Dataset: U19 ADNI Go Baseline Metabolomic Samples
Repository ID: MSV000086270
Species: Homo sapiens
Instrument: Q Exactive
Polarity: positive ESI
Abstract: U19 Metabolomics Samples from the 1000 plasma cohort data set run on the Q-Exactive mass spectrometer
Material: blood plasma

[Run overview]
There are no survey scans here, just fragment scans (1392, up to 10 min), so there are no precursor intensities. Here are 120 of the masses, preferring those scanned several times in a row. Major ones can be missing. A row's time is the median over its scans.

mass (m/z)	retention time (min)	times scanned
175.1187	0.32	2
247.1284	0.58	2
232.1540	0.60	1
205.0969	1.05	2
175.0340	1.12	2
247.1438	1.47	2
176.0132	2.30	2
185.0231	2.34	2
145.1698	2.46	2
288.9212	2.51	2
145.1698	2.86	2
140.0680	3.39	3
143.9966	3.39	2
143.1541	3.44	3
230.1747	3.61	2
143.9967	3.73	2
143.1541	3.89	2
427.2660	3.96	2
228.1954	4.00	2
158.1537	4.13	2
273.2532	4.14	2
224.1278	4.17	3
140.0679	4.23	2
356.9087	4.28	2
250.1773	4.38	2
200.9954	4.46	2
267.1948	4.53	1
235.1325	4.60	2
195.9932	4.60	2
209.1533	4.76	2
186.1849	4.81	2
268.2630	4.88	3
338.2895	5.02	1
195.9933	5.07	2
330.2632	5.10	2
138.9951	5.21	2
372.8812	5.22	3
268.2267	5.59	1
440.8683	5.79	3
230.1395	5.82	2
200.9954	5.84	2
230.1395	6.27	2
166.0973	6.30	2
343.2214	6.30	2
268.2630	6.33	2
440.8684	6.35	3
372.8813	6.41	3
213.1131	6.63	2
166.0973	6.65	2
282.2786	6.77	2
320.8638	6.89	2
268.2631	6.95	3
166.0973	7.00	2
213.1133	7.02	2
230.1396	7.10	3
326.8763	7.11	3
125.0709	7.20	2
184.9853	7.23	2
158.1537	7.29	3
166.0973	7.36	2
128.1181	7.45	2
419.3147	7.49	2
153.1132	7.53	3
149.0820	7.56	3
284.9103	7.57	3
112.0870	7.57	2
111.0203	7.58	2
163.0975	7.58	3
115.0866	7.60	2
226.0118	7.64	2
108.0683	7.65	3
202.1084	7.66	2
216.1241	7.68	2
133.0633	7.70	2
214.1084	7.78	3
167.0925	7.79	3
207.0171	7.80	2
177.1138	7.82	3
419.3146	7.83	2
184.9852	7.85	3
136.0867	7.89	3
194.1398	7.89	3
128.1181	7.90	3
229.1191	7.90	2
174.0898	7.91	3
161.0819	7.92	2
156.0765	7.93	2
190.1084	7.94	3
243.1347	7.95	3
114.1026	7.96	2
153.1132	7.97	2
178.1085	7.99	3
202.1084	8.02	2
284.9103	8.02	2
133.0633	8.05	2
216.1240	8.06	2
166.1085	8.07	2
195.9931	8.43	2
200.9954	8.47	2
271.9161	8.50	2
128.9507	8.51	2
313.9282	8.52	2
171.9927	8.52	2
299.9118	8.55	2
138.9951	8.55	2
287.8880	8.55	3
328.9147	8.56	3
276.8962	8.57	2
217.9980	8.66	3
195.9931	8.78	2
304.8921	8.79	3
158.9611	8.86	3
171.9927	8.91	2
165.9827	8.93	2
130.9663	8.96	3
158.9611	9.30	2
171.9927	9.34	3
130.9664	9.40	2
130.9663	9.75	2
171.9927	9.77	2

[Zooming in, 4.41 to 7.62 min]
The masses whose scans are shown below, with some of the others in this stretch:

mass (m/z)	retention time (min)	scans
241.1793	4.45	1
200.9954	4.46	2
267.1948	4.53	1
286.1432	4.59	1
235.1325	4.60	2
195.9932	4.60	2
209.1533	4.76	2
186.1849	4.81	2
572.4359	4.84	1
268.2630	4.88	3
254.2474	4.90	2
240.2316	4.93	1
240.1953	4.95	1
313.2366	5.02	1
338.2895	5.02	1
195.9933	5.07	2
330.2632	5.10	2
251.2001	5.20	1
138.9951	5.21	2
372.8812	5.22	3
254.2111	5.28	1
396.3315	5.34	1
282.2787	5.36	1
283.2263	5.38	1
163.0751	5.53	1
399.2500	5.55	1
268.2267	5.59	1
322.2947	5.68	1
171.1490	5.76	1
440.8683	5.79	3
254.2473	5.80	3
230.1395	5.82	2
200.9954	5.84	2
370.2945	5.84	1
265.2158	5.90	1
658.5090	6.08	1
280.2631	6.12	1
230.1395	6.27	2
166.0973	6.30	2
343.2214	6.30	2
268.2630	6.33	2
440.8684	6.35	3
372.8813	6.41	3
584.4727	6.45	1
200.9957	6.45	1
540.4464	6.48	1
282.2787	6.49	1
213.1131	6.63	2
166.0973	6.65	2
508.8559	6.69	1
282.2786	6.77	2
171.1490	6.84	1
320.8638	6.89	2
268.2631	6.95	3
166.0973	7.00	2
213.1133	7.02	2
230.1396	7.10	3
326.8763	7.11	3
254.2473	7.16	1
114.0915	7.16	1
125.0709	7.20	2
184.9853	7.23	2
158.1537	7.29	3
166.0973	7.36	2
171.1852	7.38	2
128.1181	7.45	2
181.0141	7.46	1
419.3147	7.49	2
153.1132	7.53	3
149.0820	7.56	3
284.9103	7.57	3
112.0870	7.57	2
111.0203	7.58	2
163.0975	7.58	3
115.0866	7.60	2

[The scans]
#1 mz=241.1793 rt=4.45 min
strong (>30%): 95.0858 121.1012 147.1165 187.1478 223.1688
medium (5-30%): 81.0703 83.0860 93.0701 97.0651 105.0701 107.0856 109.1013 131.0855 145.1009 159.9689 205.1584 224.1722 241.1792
The ion is C14H25O3+. (p = 0.99).
Fragment ions: 81.0703 C6H9+; 83.0860 C6H11+; 93.0701 C7H9+; 95.0858 C7H11+; 97.0651 C6H9O+; 105.0701 C8H9+; 107.0856 C8H11+; 109.1013 C8H13+; 121.1012 C9H13+; 131.0855 C10H11+; 145.1009 C11H13+; 147.1165 C11H15+; 187.1478 C14H19+; 205.1584 C14H21O+; 223.1688 C14H23O2+; 241.1792 C14H25O3+ (precursor)

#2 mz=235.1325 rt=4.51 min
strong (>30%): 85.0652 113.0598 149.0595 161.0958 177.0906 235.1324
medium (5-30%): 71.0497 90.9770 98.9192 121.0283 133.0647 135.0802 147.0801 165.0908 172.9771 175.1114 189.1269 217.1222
The ion is C14H19O3+. (p = 1.00).
Fragment ions: 71.0497 C4H7O+; 85.0652 C5H9O+; 113.0598 C6H9O2+; 121.0283 C7H5O2+; 133.0647 C9H9O+; 135.0802 C9H11O+; 147.0801 C10H11O+; 149.0595 C9H9O2+; 161.0958 C11H13O+; 165.0908 C10H13O2+; 175.1114 C12H15O+; 177.0906 C11H13O2+; 189.1269 C13H17O+; 217.1222 C14H17O2+; 235.1324 C14H19O3+ (precursor)

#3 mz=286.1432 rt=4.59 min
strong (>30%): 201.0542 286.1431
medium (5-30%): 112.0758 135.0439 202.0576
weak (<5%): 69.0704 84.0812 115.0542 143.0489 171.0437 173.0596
[M+H]+ of Piperine (C17H19NO3); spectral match. O=C(C=CC=Cc1ccc2c(c1)OCO2)N1CCCCC1.
Fragment ions: 84.0812 C5H10N+ tetrahydropyridinium (piperidine type); 112.0758 C6H10NO+ (piece *C(=O)N1CCCCC1); 115.0542 C9H7+; 135.0439 C8H7O2+; 143.0489 C10H7O+; 171.0437 C11H7O2+; 173.0596 C11H9O2+ (piece *C=CC=Cc1ccc2c(c1)OCO2); 201.0542 C12H9O3+ (piece *C(=O)C=CC=Cc1ccc2c(c1)OCO2); 286.1431 C17H20NO3+ (precursor)

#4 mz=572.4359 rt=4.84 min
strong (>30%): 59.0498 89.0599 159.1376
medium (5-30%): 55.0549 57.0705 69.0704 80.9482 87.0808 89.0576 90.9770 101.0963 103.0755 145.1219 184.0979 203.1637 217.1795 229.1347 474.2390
Likely formula C28H58O10 ([M+NH4]+, ion C28H62NO10+). (p = 0.92).
Fragment ions: 55.0549 C4H7+; 57.0705 C4H9+; 59.0498 C3H7O+; 69.0704 C5H9+; 87.0808 C5H11O+; 89.0599 C4H9O2+; 101.0963 C6H13O+; 103.0755 C5H11O2+; 145.1219 C8H17O2+; 159.1376 C9H19O2+; 203.1637 C11H23O3+; 217.1795 C12H25O3+

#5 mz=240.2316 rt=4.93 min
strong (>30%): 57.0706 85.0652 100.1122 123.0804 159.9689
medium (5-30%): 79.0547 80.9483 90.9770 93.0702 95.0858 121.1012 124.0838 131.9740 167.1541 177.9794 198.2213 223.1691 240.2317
The ion is C15H30NO+. (p = 0.93).
Fragment ions: 57.0706 C4H9+; 79.0547 C6H7+; 85.0652 C5H9O+; 93.0702 C7H9+; 95.0858 C7H11+; 100.1122 C6H14N+; 121.1012 C9H13+; 123.0804 C8H11O+; 198.2213 C13H28N+; 240.2317 C15H30NO+ (precursor)

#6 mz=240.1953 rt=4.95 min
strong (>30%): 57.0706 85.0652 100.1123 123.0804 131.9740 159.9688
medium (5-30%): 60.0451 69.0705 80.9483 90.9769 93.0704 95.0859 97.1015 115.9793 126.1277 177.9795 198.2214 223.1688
The ion is C14H26NO2+. (p = 0.98).
Fragment ions: 57.0706 C4H9+; 69.0705 C5H9+; 85.0652 C5H9O+; 93.0704 C7H9+; 95.0859 C7H11+; 97.1015 C7H13+; 123.0804 C8H11O+; 223.1688 C14H23O2+

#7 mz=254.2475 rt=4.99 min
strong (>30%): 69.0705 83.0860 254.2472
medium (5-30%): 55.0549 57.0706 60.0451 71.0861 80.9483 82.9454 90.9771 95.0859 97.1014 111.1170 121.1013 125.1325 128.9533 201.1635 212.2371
The ion is C16H32NO+. (p = 1.00).
Fragment ions: 55.0549 C4H7+; 57.0706 C4H9+; 60.0451 C2H6NO+; 69.0705 C5H9+; 71.0861 C5H11+; 83.0860 C6H11+; 95.0859 C7H11+; 97.1014 C7H13+; 111.1170 C8H15+; 121.1013 C9H13+; 125.1325 C9H17+; 212.2371 C14H30N+; 254.2472 C16H32NO+ (precursor)
Ranked candidates: N-[(Z)-tetradec-9-enyl]acetamide, CCCCC=CCCCCCCCCNC(C)=O as [M+H]+, p=12%; N-(3-hydroxytetradecan-2-yl)acetamide, CCCCCCCCCCCC(O)C(C)NC(C)=O as [M+H-H2O]+, p=7%; something else, p=81%

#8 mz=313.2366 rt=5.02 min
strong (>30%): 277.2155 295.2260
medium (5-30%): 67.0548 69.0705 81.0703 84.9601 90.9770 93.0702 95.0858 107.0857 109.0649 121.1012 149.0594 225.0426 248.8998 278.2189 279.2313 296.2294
Likely formula C18H32O4 ([M+H]+, ion C18H33O4+). (p = 0.90).
Fragment ions: 67.0548 C5H7+; 69.0705 C5H9+; 81.0703 C6H9+; 93.0702 C7H9+; 95.0858 C7H11+; 107.0857 C8H11+; 109.0649 C7H9O+; 121.1012 C9H13+; 149.0594 C9H9O2+; 277.2155 C18H29O2+; 295.2260 C18H31O3+

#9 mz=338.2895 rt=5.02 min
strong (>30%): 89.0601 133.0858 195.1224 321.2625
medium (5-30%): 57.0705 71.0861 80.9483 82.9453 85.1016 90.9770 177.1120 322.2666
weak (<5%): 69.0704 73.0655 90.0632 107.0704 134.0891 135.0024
Likely formula C17H36O5 ([M+NH4]+, ion C17H40NO5+). (p = 1.00).
Fragment ions: 57.0705 C4H9+; 71.0861 C5H11+; 73.0655 C4H9O+; 85.1016 C6H13+; 195.1224 C8H19O5+; 321.2625 C17H37O5+
Ranked candidates for C17H36O5 [M+NH4]+: 2-[2-[2-(2-nonoxyethoxy)ethoxy]ethoxy]ethanol, CCCCCCCCCOCCOCCOCCOCCO, p=29%; 2-[2-[2-[2-(7-methyloctoxy)ethoxy]ethoxy]ethoxy]ethanol, CC(C)CCCCCCOCCOCCOCCOCCO, p=18%; 2-[2-[2-[2-(6-methyloctoxy)ethoxy]ethoxy]ethoxy]ethanol, CCC(C)CCCCCOCCOCCOCCOCCO, p=9%; something else, p=44%

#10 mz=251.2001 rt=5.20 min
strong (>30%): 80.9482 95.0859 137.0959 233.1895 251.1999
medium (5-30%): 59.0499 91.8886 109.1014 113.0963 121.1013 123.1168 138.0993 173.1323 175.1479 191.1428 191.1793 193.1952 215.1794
The ion is C16H27O2+. (p = 1.00).
Fragment ions: 59.0499 C3H7O+; 95.0859 C7H11+; 109.1014 C8H13+; 113.0963 C7H13O+; 121.1013 C9H13+; 123.1168 C9H15+; 137.0959 C9H13O+; 173.1323 C13H17+; 175.1479 C13H19+; 191.1428 C13H19O+; 191.1793 C14H23+; 193.1952 C14H25+; 215.1794 C16H23+; 233.1895 C16H25O+; 251.1999 C16H27O2+ (precursor)

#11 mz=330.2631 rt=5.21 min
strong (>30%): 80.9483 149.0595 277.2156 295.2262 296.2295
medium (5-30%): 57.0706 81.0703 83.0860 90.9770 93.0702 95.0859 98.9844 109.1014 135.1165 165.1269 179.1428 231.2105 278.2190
Elutes with scan 8, and together they fit one molecule, C18H32O4, as [M+H]+ there and [M+NH4]+ here. So this ion is probably C18H36NO4+.
Fragment ions: 57.0706 C4H9+; 81.0703 C6H9+; 83.0860 C6H11+; 93.0702 C7H9+; 95.0859 C7H11+; 109.1014 C8H13+; 135.1165 C10H15+; 149.0595 C9H9O2+; 165.1269 C11H17O+; 179.1428 C12H19O+; 231.2105 C17H27+; 277.2156 C18H29O2+; 295.2262 C18H31O3+

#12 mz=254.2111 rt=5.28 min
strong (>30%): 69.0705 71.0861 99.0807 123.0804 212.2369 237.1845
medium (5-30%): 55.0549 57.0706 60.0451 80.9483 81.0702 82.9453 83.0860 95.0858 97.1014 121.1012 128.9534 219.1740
Likely formula C15H24O2 ([M+NH4]+, ion C15H28NO2+). (p = 0.92).
Fragment ions: 55.0549 C4H7+; 57.0706 C4H9+; 69.0705 C5H9+; 71.0861 C5H11+; 81.0702 C6H9+; 83.0860 C6H11+; 95.0858 C7H11+; 97.1014 C7H13+; 99.0807 C6H11O+; 121.1012 C9H13+; 123.0804 C8H11O+; 219.1740 C15H23O+; 237.1845 C15H25O2+

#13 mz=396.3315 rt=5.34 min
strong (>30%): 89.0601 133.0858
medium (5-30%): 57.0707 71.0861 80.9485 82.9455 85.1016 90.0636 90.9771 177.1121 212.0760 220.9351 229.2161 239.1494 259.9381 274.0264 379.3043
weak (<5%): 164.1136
Likely formula C20H42O6 ([M+NH4]+, ion C20H46NO6+). (p = 0.95). Class: Organooxygen compounds.
Fragment ions: 57.0707 C4H9+; 71.0861 C5H11+; 85.1016 C6H13+; 89.0601 C4H9O2+; 133.0858 C6H13O3+; 177.1121 C8H17O4+; 239.1494 C10H23O6+; 379.3043 C20H43O6+
Ranked candidates for C20H42O6 [M+NH4]+: 2-[2-[2-[2-(2-decoxyethoxy)ethoxy]ethoxy]ethoxy]ethanol, CCCCCCCCCCOCCOCCOCCOCCOCCO, p=52%; CCCCC(C)CCCCOCCOCCOCCOCCOCCO, p=6%; CCCCCCC(C)CCOCCOCCOCCOCCOCCO, p=5%; CC(C)CCCCCCCOCCOCCOCCOCCOCCO, p=4%; CCCCCC(C)CCCOCCOCCOCCOCCOCCO, p=4%; something else, p=29%

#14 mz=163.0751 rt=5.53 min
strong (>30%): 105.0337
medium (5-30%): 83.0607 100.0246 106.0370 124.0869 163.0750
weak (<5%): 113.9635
The ion is C10H11O2+. May be an in-source fragment. (p = 0.99).
Fragment ions: 105.0337 C7H5O+; 163.0750 C10H11O2+ (precursor)

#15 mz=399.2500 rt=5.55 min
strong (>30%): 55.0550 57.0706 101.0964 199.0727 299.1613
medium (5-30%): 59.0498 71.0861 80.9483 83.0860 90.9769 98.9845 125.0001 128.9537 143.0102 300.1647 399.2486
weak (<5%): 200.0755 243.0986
Tri(butoxyethyl)phosphate, CCCCOCCOP(=O)(OCCOCCCC)OCCOCCCC; C18H39O7P, [M+H]+. No standard was run. (p = 0.95). Class: Organic phosphoric acids and derivatives.
Fragment ions: 55.0550 C4H7+; 57.0706 C4H9+ (piece *CCCC); 59.0498 C3H7O+; 71.0861 C5H11+; 83.0860 C6H11+; 98.9845 H4O4P+; 101.0964 C6H13O+ (piece *CCOCCCC); 125.0001 C2H6O4P+; 143.0102 C2H8O5P+; 199.0727 C6H16O5P+; 243.0986 C8H20O6P+; 299.1613 C12H28O6P+ (piece *OP(=O)(OCCOCCCC)OCCOCCCC); 399.2486 C18H40O7P+ (precursor)
Ranked candidates for C18H39O7P [M+H]+: Tri(butoxyethyl)phosphate, CCCCOCCOP(=O)(OCCOCCCC)OCCOCCCC, p=95%; something else, p=5%

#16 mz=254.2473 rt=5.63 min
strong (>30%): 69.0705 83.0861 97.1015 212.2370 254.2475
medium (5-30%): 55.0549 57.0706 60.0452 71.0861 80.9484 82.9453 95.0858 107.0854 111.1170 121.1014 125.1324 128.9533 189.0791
The ion is C16H32NO+. (p = 1.00).
Fragment ions: 55.0549 C4H7+; 57.0706 C4H9+; 60.0452 C2H6NO+; 69.0705 C5H9+; 71.0861 C5H11+; 83.0861 C6H11+; 95.0858 C7H11+; 97.1015 C7H13+; 107.0854 C8H11+; 111.1170 C8H15+; 121.1014 C9H13+; 125.1324 C9H17+; 212.2370 C14H30N+; 254.2475 C16H32NO+ (precursor)
Ranked candidates: N-[(Z)-tetradec-9-enyl]acetamide, CCCCC=CCCCCCCCCNC(C)=O as [M+H]+, p=12%; N-(3-hydroxytetradecan-2-yl)acetamide, CCCCCCCCCCCC(O)C(C)NC(C)=O as [M+H-H2O]+, p=7%; something else, p=81%

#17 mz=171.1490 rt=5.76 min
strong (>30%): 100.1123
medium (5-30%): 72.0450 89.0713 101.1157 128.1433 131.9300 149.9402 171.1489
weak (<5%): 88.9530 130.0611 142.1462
Likely formula C9H18N2O ([M+H]+, ion C9H19N2O+). (p = 0.90).
Fragment ions: 72.0450 C3H6NO+; 89.0713 C3H9N2O+; 100.1123 C6H14N+; 128.1433 C8H18N+; 171.1489 C9H19N2O+ (precursor)
Ranked candidates for C9H18N2O [M+H]+: 2-amino-N-cyclohexylpropanamide, CC(N)C(=O)NC1CCCCC1, p=21%; something else, p=79%

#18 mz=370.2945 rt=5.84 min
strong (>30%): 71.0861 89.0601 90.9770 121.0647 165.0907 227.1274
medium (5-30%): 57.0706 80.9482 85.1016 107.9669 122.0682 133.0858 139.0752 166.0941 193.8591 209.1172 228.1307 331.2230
Likely formula C21H36O4 ([M+NH4]+, ion C21H40NO4+). (p = 0.97). Class: Phenol ethers.
Fragment ions: 57.0706 C4H9+; 71.0861 C5H11+; 85.1016 C6H13+; 121.0647 C8H9O+; 139.0752 C8H11O2+; 165.0907 C10H13O2+; 227.1274 C12H19O4+

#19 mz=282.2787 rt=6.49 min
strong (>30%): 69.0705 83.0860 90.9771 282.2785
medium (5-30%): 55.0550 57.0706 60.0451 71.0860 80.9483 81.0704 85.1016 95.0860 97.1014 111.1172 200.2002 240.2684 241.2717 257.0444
The ion is C18H36NO+. (p = 1.00).
Fragment ions: 55.0550 C4H7+; 57.0706 C4H9+; 60.0451 C2H6NO+; 69.0705 C5H9+; 71.0860 C5H11+; 81.0704 C6H9+; 83.0860 C6H11+; 85.1016 C6H13+; 95.0860 C7H11+; 97.1014 C7H13+; 111.1172 C8H15+; 200.2002 C12H26NO+; 240.2684 C16H34N+; 282.2785 C18H36NO+ (precursor)

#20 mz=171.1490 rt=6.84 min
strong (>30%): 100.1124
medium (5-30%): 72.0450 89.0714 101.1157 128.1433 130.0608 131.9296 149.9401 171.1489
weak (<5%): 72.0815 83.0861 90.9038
Likely formula C9H18N2O ([M+H]+, ion C9H19N2O+). (p = 0.90).
Fragment ions: 72.0450 C3H6NO+; 72.0815 C4H10N+; 89.0714 C3H9N2O+; 100.1124 C6H14N+; 128.1433 C8H18N+; 171.1489 C9H19N2O+ (precursor)
Ranked candidates for C9H18N2O [M+H]+: 2-amino-N-cyclohexylpropanamide, CC(N)C(=O)NC1CCCCC1, p=21%; something else, p=79%

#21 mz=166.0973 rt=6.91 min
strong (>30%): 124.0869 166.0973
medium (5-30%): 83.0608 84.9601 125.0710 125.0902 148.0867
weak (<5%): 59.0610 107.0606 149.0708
Likely formula C8H11N3O ([M+H]+, ion C8H12N3O+). (p = 0.87).
Fragment ions: 59.0610 C2H7N2+; 83.0608 C4H7N2+; 107.0606 C6H7N2+; 124.0869 C6H10N3+; 125.0710 C6H9N2O+; 148.0867 C8H10N3+; 166.0973 C8H12N3O+ (precursor)
Ranked candidates for C8H11N3O [M+H]+: N-(2,5-dimethylpyrimidin-4-yl)acetamide, CC(=O)Nc1nc(C)ncc1C (in silico), p=9%; CC(=O)Nc1cnc(C)nc1C (in silico), p=4%; CC(=O)Nc1nc(C)cnc1C (in silico), p=4%; something else, p=83%

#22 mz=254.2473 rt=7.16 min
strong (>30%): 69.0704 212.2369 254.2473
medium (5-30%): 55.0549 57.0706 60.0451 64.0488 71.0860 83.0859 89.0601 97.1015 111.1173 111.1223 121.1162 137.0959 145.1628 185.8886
The ion is C16H32NO+. (p = 1.00).
Fragment ions: 55.0549 C4H7+; 57.0706 C4H9+; 60.0451 C2H6NO+; 69.0704 C5H9+; 71.0860 C5H11+; 83.0859 C6H11+; 97.1015 C7H13+; 111.1173 C8H15+; 137.0959 C9H13O+; 212.2369 C14H30N+; 254.2473 C16H32NO+ (precursor)
Ranked candidates: N-[(Z)-tetradec-9-enyl]acetamide, CCCCC=CCCCCCCCCNC(C)=O as [M+H]+, p=18%; N-(3-hydroxytetradecan-2-yl)acetamide, CCCCCCCCCCCC(O)C(C)NC(C)=O as [M+H-H2O]+, p=11%; something else, p=71%

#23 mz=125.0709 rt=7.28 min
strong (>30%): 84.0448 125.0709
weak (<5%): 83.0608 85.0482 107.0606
The ion is C6H9N2O+. (p = 1.00).
Fragment ions: 83.0608 C4H7N2+; 84.0448 C4H6NO+; 107.0606 C6H7N2+; 125.0709 C6H9N2O+ (precursor)

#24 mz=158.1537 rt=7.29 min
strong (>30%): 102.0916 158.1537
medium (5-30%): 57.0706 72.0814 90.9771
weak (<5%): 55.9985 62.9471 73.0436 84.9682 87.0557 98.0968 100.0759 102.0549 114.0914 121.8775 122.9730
Likely formula C9H19NO ([M+H]+, ion C9H20NO+). (p = 0.96).
Fragment ions: 57.0706 C4H9+; 72.0814 C4H10N+; 98.0968 C6H12N+; 100.0759 C5H10NO+; 102.0916 C5H12NO+; 114.0914 C6H12NO+; 158.1537 C9H20NO+ (precursor)
Ranked candidates for C9H19NO [M+H]+: 3-methyl-N-(2-methylpropyl)butanamide, CC(C)CNC(=O)CC(C)C, p=4%; N,N-dibutylformamide, CCCCN(C=O)CCCC, p=4%; N-(2-methylpropyl)pentanamide, CCCCC(=O)NCC(C)C, p=4%; something else, p=88%

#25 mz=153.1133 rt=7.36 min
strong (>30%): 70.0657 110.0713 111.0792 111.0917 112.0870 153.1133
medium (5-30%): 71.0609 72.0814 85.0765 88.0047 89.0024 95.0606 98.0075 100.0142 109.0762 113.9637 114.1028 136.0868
The ion is C7H13N4+. (p = 1.00).
Fragment ions: 70.0657 C4H8N+; 71.0609 C3H7N2+; 72.0814 C4H10N+; 85.0765 C4H9N2+; 95.0606 C5H7N2+; 109.0762 C6H9N2+; 110.0713 C5H8N3+; 111.0917 C6H11N2+; 112.0870 C5H10N3+; 114.1028 C5H12N3+; 136.0868 C7H10N3+; 153.1133 C7H13N4+ (precursor)

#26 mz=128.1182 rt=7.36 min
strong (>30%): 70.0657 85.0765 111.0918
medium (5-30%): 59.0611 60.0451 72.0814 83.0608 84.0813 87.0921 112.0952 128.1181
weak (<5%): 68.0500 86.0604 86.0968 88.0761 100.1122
The ion is C6H14N3+. (p = 1.00).
Fragment ions: 59.0611 C2H7N2+; 70.0657 C4H8N+; 72.0814 C4H10N+; 83.0608 C4H7N2+; 84.0813 C5H10N+; 85.0765 C4H9N2+; 87.0921 C4H11N2+; 111.0918 C6H11N2+; 128.1181 C6H14N3+ (precursor)
Ranked candidates for C6H13N3 [M+H]+: 2-(2-methyl-4,5-dihydroimidazol-1-yl)ethanamine, CC1=NCCN1CCN, p=10%; something else, p=90%

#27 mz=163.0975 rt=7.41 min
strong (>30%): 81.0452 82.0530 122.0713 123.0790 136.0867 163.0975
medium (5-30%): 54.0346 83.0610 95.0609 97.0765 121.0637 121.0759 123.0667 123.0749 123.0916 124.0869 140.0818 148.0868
The ion is C8H11N4+. (p = 1.00).
Fragment ions: 54.0346 C3H4N+; 81.0452 C4H5N2+; 83.0610 C4H7N2+; 95.0609 C5H7N2+; 97.0765 C5H9N2+; 121.0759 C7H9N2+; 122.0713 C6H8N3+; 123.0667 C5H7N4+; 123.0790 C6H9N3+•; 123.0916 C7H11N2+; 124.0869 C6H10N3+; 136.0867 C7H10N3+; 163.0975 C8H11N4+ (precursor)

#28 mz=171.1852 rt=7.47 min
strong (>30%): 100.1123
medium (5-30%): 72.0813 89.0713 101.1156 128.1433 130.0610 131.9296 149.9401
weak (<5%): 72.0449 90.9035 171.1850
Likely formula C10H22N2 ([M+H]+, ion C10H23N2+). (p = 0.90).
Fragment ions: 72.0813 C4H10N+; 100.1123 C6H14N+; 128.1433 C8H18N+; 171.1850 C10H23N2+ (precursor)

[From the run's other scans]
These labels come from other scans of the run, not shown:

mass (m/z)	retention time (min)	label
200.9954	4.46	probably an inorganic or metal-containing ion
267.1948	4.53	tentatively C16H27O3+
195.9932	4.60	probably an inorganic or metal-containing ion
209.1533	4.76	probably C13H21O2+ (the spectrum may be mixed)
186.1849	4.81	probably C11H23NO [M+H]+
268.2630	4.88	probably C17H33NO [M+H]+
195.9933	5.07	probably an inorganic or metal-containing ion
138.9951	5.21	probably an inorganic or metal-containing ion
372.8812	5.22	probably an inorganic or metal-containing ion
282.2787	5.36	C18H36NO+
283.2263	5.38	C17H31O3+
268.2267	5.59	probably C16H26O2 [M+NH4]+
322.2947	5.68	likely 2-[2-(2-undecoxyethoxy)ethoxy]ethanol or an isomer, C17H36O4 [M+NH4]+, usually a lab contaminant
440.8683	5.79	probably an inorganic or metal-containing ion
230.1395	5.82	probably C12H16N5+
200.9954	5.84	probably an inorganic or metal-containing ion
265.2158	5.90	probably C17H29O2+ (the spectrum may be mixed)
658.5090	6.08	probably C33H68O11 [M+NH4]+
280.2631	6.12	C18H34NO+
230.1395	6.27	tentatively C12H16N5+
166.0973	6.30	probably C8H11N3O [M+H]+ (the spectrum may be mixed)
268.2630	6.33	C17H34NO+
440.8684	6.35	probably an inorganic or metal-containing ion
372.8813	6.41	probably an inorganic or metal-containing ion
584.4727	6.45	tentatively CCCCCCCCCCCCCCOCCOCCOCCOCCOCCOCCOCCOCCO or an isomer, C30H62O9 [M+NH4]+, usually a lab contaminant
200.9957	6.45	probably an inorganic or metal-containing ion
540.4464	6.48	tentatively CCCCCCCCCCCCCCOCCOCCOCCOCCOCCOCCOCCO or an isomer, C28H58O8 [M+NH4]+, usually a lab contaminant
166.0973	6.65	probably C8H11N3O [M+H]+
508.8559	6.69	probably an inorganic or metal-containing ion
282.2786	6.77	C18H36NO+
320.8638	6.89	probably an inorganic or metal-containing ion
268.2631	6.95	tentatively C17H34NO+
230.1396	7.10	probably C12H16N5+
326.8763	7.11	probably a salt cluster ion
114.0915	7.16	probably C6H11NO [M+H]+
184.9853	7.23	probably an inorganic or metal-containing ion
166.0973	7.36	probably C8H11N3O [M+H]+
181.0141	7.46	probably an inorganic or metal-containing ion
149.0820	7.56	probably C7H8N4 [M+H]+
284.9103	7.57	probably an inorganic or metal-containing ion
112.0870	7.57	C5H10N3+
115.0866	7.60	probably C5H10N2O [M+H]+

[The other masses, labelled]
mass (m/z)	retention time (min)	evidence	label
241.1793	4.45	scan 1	C14H25O3+
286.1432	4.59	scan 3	putatively Piperine, C17H19NO3 [M+H]+
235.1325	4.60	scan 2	C14H19O3+
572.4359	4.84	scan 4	probably C28H58O10 [M+NH4]+
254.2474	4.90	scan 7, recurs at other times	C16H32NO+ (perhaps background, or a peak's tail)
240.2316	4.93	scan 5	C15H30NO+
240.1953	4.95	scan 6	C14H26NO2+
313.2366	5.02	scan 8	probably C18H32O4 [M+H]+
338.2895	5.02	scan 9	probably C17H36O5 [M+NH4]+
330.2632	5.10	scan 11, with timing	probably [M+NH4]+ of the molecule that gives 313.2366 (C18H32O4)
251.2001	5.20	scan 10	C16H27O2+
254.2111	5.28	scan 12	probably C15H24O2 [M+NH4]+
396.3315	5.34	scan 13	probably C20H42O6 [M+NH4]+
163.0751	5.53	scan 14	C10H11O2+
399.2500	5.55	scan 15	Tri(butoxyethyl)phosphate, C18H39O7P [M+H]+, usually a lab contaminant
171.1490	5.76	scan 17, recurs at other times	probably C9H18N2O [M+H]+ (perhaps background, or a peak's tail)
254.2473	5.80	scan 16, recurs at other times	C16H32NO+ (perhaps background, or a peak's tail)
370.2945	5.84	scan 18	probably C21H36O4 [M+NH4]+
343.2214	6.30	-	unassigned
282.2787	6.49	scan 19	C18H36NO+
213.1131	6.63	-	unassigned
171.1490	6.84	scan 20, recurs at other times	probably C9H18N2O [M+H]+ (perhaps background, or a peak's tail)
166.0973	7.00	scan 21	probably C8H11N3O [M+H]+
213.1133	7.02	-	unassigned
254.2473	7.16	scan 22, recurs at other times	C16H32NO+ (perhaps background, or a peak's tail)
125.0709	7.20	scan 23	C6H9N2O+
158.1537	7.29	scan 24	probably C9H19NO [M+H]+
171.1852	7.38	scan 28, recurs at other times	probably C10H22N2 [M+H]+ (perhaps background, or a peak's tail)
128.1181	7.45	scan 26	C6H14N3+
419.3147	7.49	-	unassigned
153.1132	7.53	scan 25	C7H13N4+
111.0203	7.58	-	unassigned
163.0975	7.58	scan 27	C8H11N4+

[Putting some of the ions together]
- At 5.02 min, 2 masses probably come from one molecule, C18H32O4: 313.2366 [M+H]+ and 330.2632 [M+NH4]+.